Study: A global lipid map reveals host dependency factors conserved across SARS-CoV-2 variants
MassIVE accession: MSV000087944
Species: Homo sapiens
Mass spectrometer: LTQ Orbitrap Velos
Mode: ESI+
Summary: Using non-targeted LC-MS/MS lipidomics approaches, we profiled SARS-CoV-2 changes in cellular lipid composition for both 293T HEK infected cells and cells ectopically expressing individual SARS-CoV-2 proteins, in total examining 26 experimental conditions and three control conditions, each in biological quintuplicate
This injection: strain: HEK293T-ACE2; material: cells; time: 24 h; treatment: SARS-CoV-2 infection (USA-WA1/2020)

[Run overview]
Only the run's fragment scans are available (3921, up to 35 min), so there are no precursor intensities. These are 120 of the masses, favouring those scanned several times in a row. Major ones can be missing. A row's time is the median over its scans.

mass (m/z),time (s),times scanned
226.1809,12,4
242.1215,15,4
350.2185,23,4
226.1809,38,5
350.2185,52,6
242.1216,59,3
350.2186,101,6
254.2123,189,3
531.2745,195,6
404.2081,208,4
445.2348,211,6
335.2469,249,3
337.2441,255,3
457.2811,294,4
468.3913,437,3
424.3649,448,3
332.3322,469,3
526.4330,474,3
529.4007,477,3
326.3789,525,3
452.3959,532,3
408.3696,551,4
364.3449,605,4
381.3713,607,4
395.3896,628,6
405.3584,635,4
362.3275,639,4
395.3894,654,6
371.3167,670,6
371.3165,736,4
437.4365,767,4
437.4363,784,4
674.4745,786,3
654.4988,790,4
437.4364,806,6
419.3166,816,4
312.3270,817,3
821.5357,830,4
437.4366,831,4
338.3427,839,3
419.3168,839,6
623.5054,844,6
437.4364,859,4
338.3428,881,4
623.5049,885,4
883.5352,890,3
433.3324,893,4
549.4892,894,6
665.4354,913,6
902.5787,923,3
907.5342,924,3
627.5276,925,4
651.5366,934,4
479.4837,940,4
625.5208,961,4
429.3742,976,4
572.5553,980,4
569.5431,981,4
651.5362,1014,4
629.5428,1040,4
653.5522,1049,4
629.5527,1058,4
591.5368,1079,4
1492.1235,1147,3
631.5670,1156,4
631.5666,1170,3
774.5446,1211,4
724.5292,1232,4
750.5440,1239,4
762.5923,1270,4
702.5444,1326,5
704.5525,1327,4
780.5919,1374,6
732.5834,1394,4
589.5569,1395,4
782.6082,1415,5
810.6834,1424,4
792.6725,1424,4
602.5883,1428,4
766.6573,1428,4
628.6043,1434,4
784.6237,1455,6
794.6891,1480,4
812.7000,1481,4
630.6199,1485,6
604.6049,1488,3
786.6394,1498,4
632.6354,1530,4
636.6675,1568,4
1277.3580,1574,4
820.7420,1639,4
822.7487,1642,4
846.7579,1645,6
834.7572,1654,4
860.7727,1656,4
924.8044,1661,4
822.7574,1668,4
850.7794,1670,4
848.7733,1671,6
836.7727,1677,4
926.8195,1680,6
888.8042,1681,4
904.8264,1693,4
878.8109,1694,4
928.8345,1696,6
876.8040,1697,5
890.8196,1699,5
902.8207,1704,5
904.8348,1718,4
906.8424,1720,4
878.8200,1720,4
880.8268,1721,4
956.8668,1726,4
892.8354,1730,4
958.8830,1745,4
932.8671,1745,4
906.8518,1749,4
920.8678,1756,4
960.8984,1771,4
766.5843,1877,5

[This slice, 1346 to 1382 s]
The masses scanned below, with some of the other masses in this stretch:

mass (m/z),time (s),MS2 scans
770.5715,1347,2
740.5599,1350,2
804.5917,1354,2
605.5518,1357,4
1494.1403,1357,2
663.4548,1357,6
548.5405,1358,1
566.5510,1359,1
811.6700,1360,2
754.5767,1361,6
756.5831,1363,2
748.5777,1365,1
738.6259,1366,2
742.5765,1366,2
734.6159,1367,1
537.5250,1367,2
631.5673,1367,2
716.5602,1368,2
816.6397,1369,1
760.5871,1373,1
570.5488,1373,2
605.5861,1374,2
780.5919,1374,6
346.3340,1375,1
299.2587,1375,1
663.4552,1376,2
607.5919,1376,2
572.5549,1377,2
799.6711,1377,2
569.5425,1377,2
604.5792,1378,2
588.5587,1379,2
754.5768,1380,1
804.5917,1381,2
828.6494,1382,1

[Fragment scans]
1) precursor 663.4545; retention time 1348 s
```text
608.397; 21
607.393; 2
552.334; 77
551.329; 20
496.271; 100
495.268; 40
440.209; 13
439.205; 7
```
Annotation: Likely Tris(2,4-di-tert-butylphenyl)phosphate, CC(C)(C)c1ccc(OP(=O)(Oc2ccc(C(C)(C)C)cc2C(C)(C)C)Oc2ccc(C(C)(C)C)cc2C(C)(C)C)c(C(C)(C)C)c1 (C42H63O4P, [M+H]+).

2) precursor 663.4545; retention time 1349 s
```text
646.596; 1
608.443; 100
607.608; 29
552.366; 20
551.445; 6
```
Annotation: The ion is C42H64O4P+. A better scan would help confirm this. Much of the strong signal is not assigned to this ion.

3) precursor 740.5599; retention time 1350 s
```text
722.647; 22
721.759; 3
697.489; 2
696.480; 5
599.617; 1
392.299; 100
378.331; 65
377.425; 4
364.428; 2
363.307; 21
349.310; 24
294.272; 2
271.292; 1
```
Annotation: The ion is C42H79NO7P+. A better scan would help confirm this.

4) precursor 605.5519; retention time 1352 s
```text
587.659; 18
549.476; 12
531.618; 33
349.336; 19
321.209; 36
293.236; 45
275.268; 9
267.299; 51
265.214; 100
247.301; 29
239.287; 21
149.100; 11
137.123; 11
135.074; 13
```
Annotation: The ion is C39H73O4+. A better scan would help confirm this. Much of the strong signal is not assigned to this ion.

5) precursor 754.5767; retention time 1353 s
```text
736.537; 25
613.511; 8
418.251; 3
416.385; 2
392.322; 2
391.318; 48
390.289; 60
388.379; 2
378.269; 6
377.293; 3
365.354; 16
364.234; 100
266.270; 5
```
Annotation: Best ion formula, uncertain: C43H81NO7P+.

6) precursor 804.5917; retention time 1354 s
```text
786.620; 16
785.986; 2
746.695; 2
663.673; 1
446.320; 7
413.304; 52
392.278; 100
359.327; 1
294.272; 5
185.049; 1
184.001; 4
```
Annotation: Best ion formula, uncertain: C47H83NO7P+. A better scan would help confirm this.

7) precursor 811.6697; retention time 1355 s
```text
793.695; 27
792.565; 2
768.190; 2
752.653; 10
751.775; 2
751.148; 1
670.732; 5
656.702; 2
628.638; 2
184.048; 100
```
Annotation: Best ion formula, uncertain: C47H92N2O6P+. A better scan would help confirm this.

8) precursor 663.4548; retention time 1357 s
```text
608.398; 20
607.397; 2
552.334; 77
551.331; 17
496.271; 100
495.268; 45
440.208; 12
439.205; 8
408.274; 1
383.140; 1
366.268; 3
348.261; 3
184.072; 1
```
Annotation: The ion is C42H64O4P+.

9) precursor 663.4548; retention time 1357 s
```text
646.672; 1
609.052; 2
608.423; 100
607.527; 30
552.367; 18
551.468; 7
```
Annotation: The ion is C42H64O4P+. A better scan would help confirm this.

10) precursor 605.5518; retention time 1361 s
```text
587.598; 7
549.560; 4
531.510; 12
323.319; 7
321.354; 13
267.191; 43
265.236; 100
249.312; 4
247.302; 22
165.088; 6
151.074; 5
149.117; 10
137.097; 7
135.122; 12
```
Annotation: Best ion formula, uncertain: C39H73O4+. Much of the strong signal is not assigned to this ion.

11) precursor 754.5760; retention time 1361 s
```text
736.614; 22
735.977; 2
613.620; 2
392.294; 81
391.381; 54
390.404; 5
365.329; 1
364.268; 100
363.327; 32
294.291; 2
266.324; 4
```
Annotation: Best ion formula, uncertain: C43H81NO7P+. Estimated probability 0.80.
Fragment ions:
  392.294 C20H43NO4P+
  363.327 C24H43O2+

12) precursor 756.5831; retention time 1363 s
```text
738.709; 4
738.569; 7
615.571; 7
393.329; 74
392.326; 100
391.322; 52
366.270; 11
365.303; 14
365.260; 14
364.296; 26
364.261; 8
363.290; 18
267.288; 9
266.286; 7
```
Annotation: Best ion formula, uncertain: C43H81NO7P+. What was isolated is the M+2 isotope of that ion. Estimated probability 0.65.

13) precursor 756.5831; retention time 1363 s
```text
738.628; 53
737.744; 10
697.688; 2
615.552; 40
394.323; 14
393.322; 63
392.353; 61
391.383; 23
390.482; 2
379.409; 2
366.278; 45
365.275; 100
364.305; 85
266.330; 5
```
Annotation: Best ion formula, uncertain: C43H81NO7P+. What was isolated is the M+2 isotope of that ion.

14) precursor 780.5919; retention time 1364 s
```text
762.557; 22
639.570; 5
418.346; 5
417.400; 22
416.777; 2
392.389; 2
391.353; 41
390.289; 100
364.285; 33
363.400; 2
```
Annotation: Tentatively the lipid PE O-40:5 (C45H82NO7P, [M+H]+). Estimated probability 0.57.
Fragment ions:
  762.557 C45H79O7P+•
  418.346 C23H49NO3P+
  417.400 C28H51NO+•
  364.285 C22H38NO3+

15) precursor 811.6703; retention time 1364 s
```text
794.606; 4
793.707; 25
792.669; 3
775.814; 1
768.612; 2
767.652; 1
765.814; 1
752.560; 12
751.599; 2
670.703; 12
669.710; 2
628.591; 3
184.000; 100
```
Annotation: Best ion formula, uncertain: C47H92N2O6P+. A better scan would help confirm this.

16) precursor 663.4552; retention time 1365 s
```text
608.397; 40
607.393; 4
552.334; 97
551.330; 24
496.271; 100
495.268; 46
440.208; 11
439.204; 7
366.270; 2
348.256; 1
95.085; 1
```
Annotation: Likely Tris(2,4-di-tert-butylphenyl)phosphate, CC(C)(C)c1ccc(OP(=O)(Oc2ccc(C(C)(C)C)cc2C(C)(C)C)Oc2ccc(C(C)(C)C)cc2C(C)(C)C)c(C(C)(C)C)c1 (C42H63O4P, [M+H]+).

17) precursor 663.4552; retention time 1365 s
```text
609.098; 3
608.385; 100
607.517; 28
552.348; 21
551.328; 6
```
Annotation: The ion is C42H64O4P+. A better scan would help confirm this. Much of the strong signal is not assigned to this ion.

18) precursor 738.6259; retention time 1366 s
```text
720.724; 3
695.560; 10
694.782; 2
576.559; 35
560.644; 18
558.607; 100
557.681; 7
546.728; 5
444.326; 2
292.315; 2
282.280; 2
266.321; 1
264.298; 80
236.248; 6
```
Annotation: The ion is C44H84NO7+. A better scan would help confirm this.

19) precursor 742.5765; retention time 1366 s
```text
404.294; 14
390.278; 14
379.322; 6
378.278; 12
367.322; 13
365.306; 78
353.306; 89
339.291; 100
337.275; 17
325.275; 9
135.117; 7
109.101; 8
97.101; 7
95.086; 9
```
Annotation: Best ion formula, uncertain: C42H81NO7P+.
Fragment ions:
  404.294 C21H43NO4P+
  390.278 C20H41NO4P+
  379.322 C24H43O3+
  378.278 C19H41NO4P+
  367.322 C23H43O3+
  365.306 C23H41O3+
  353.306 C22H41O3+
  339.291 C21H39O3+
  337.275 C21H37O3+
  325.275 C20H37O3+
  135.117 C10H15+
  109.101 C8H13+
  97.101 C7H13+
  95.086 C7H11+

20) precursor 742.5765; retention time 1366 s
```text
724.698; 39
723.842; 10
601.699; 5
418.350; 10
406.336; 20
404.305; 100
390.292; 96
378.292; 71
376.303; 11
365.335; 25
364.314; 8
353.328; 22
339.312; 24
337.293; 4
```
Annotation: Best ion formula, uncertain: C42H81NO7P+. Estimated probability 0.58. Likely class: Glycerophospholipids.

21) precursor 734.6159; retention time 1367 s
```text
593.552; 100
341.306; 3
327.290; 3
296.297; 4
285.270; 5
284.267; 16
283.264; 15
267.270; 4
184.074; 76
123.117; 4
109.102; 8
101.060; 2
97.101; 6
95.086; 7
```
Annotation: Small ions: 109.102 C8H13+, 97.101 C7H13+, 95.086 C7H11+.

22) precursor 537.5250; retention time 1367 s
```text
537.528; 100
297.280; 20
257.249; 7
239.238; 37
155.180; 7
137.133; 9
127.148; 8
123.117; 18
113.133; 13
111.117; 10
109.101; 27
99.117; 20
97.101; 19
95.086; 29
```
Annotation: Candidate ion formulas, none certain: C35H69O3+ 0.84. Top candidate: [M+H]+ of C35H68O3. Assuming C35H69O3+: assigned product ions: 297.280 C19H37O2+, 257.249 C16H33O2+, 239.238 C16H31O+, 155.180 C11H23+, 137.133 C10H17+, 127.148 C9H19+, 123.117 C9H15+, 113.133 C8H17+, 111.117 C8H15+, 109.101 C8H13+, 99.117 C7H15+, 97.101 C7H13+, 95.086 C7H11+.

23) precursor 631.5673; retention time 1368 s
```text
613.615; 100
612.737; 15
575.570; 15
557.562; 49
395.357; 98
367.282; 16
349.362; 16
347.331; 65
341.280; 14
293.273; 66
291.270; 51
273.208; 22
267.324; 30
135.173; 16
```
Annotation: Best ion formula, uncertain: C41H75O4+. Much of the strong signal is not assigned to this ion.

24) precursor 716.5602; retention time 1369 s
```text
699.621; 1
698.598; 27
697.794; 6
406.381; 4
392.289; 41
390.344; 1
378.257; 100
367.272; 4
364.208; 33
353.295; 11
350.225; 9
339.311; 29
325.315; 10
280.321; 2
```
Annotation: The ion is C40H79NO7P+. A better scan would help confirm this.

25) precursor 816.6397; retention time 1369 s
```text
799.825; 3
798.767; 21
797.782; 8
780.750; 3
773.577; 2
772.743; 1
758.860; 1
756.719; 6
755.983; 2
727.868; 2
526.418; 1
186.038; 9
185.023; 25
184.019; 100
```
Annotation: Best ion formula, uncertain: C46H89NO8P+. What was isolated is the M+2 isotope of that ion.

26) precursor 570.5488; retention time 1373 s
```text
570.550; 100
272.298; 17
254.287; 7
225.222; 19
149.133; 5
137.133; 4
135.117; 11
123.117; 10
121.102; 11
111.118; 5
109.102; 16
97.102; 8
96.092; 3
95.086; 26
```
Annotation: Best ion formula, uncertain: C35H72NO4+. A better scan would help confirm this. Estimated probability 0.76.
Fragment ions:
  570.550 C35H72NO4+ precursor
  225.222 C15H29O+
  149.133 C11H17+
  137.133 C10H17+
  135.117 C10H15+
  123.117 C9H15+
  121.102 C9H13+
  111.118 C8H15+
  109.102 C8H13+
  97.102 C7H13+
  95.086 C7H11+

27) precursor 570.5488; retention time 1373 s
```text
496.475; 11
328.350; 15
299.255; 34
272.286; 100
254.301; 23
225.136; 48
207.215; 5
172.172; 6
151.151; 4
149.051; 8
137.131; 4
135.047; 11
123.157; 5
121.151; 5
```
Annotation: Best ion formula, uncertain: C35H72NO4+. A better scan would help confirm this. Much of the strong signal is not assigned to this ion.

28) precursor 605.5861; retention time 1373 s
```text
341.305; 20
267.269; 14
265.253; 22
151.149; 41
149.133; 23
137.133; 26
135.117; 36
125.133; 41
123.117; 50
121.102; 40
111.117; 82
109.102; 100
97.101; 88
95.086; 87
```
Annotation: Candidate ion formulas, none certain: C40H77O3+ 0.38. Small ions: 151.149 C11H19+, 149.133 C11H17+, 137.133 C10H17+, 135.117 C10H15+, 125.133 C9H17+, 123.117 C9H15+, 121.102 C9H13+, 111.117 C8H15+, 109.102 C8H13+, 97.101 C7H13+, 95.086 C7H11+.

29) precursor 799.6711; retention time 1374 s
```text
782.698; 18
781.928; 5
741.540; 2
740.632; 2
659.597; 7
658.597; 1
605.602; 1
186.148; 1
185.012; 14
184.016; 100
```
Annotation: Likely formula C46H91N2O6P ([M+H]+, ion C46H92N2O6P+). A better scan would help confirm this. Estimated probability 0.76.
Fragment ions:
  185.012 C6H6N2O3P+
  184.016 C7H7NO3P+

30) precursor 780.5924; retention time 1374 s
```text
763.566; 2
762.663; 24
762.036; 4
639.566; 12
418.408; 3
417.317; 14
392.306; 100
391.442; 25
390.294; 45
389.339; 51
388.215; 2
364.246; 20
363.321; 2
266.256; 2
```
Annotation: Likely the lipid PE O-40:5 (C45H82NO7P, [M+H]+). Estimated probability 0.71.
Fragment ions:
  417.317 C30H41O+

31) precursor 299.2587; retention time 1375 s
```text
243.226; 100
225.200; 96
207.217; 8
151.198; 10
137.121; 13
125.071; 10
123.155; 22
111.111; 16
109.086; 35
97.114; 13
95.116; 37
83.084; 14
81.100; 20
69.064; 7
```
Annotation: Best ion formula, uncertain: C18H35O3+. A better scan would help confirm this. Much of the strong signal is not assigned to this ion.

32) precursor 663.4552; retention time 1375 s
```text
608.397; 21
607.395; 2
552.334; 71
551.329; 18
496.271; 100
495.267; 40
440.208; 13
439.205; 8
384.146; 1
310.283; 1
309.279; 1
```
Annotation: Likely Tris(2,4-di-tert-butylphenyl)phosphate, CC(C)(C)c1ccc(OP(=O)(Oc2ccc(C(C)(C)C)cc2C(C)(C)C)Oc2ccc(C(C)(C)C)cc2C(C)(C)C)c(C(C)(C)C)c1 (C42H63O4P, [M+H]+).

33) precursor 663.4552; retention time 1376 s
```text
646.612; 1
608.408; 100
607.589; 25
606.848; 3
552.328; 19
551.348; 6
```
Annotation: The ion is C42H64O4P+. A better scan would help confirm this.

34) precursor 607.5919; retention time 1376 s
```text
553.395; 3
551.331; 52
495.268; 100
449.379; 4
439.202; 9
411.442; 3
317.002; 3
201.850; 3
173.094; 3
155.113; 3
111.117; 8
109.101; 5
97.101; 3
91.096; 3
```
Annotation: Small ions: 111.117 C8H15+, 109.101 C8H13+.

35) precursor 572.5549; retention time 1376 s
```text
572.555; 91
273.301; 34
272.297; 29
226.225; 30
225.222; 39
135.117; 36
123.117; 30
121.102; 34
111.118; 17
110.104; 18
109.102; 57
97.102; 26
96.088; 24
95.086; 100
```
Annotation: Small ions: 135.117 C10H15+, 123.117 C9H15+, 121.102 C9H13+, 111.118 C8H15+, 109.102 C8H13+, 97.102 C7H13+, 95.086 C7H11+.

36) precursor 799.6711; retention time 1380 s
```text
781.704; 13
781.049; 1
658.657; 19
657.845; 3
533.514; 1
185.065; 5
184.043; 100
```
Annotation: [M+H]+ of PE-Cer 44:2;O2, C46H91N2O6P. A better scan would help confirm this. Estimated probability 0.91.

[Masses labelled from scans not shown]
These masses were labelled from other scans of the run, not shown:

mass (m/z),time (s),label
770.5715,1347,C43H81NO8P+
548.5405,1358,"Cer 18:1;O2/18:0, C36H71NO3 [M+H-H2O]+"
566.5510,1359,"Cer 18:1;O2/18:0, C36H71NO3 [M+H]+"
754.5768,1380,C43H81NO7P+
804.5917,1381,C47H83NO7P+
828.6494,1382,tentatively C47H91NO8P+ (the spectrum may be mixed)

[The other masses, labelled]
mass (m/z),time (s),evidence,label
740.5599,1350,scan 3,probably C42H79NO7P+
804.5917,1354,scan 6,tentatively C47H83NO7P+
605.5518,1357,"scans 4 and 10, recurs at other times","probably C39H73O4+ (the spectrum may be mixed) (perhaps background, or a peak's tail)"
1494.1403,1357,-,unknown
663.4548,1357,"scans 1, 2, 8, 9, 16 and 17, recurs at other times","likely Tris(2,4-di-tert-butylphenyl)phosphate, C42H63O4P [M+H]+, usually a lab contaminant (perhaps background, or a peak's tail)"
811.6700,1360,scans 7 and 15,tentatively C47H92N2O6P+
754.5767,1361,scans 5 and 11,tentatively C43H81NO7P+
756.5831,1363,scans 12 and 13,perhaps an isotope peak of C43H81NO7P+
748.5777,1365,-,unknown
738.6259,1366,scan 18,probably C44H84NO7+
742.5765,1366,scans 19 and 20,tentatively C42H81NO7P+
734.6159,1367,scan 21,unknown
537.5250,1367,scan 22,unknown
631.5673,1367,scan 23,tentatively C41H75O4+ (the spectrum may be mixed)
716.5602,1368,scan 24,probably C40H79NO7P+
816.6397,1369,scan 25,perhaps an isotope peak of C46H89NO8P+
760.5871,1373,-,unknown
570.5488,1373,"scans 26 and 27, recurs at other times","tentatively C35H72NO4+ (perhaps background, or a peak's tail)"
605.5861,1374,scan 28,unknown
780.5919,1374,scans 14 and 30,"likely PE O-40:5, C45H82NO7P [M+H]+"
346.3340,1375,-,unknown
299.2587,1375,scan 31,tentatively C18H35O3+ (the spectrum may be mixed)
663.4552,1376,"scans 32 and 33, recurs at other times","likely Tris(2,4-di-tert-butylphenyl)phosphate, C42H63O4P [M+H]+, usually a lab contaminant (perhaps background, or a peak's tail)"
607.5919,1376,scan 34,unknown
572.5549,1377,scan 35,unknown
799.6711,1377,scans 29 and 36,"likely PE-Cer 44:2;O2, C46H91N2O6P [M+H]+"
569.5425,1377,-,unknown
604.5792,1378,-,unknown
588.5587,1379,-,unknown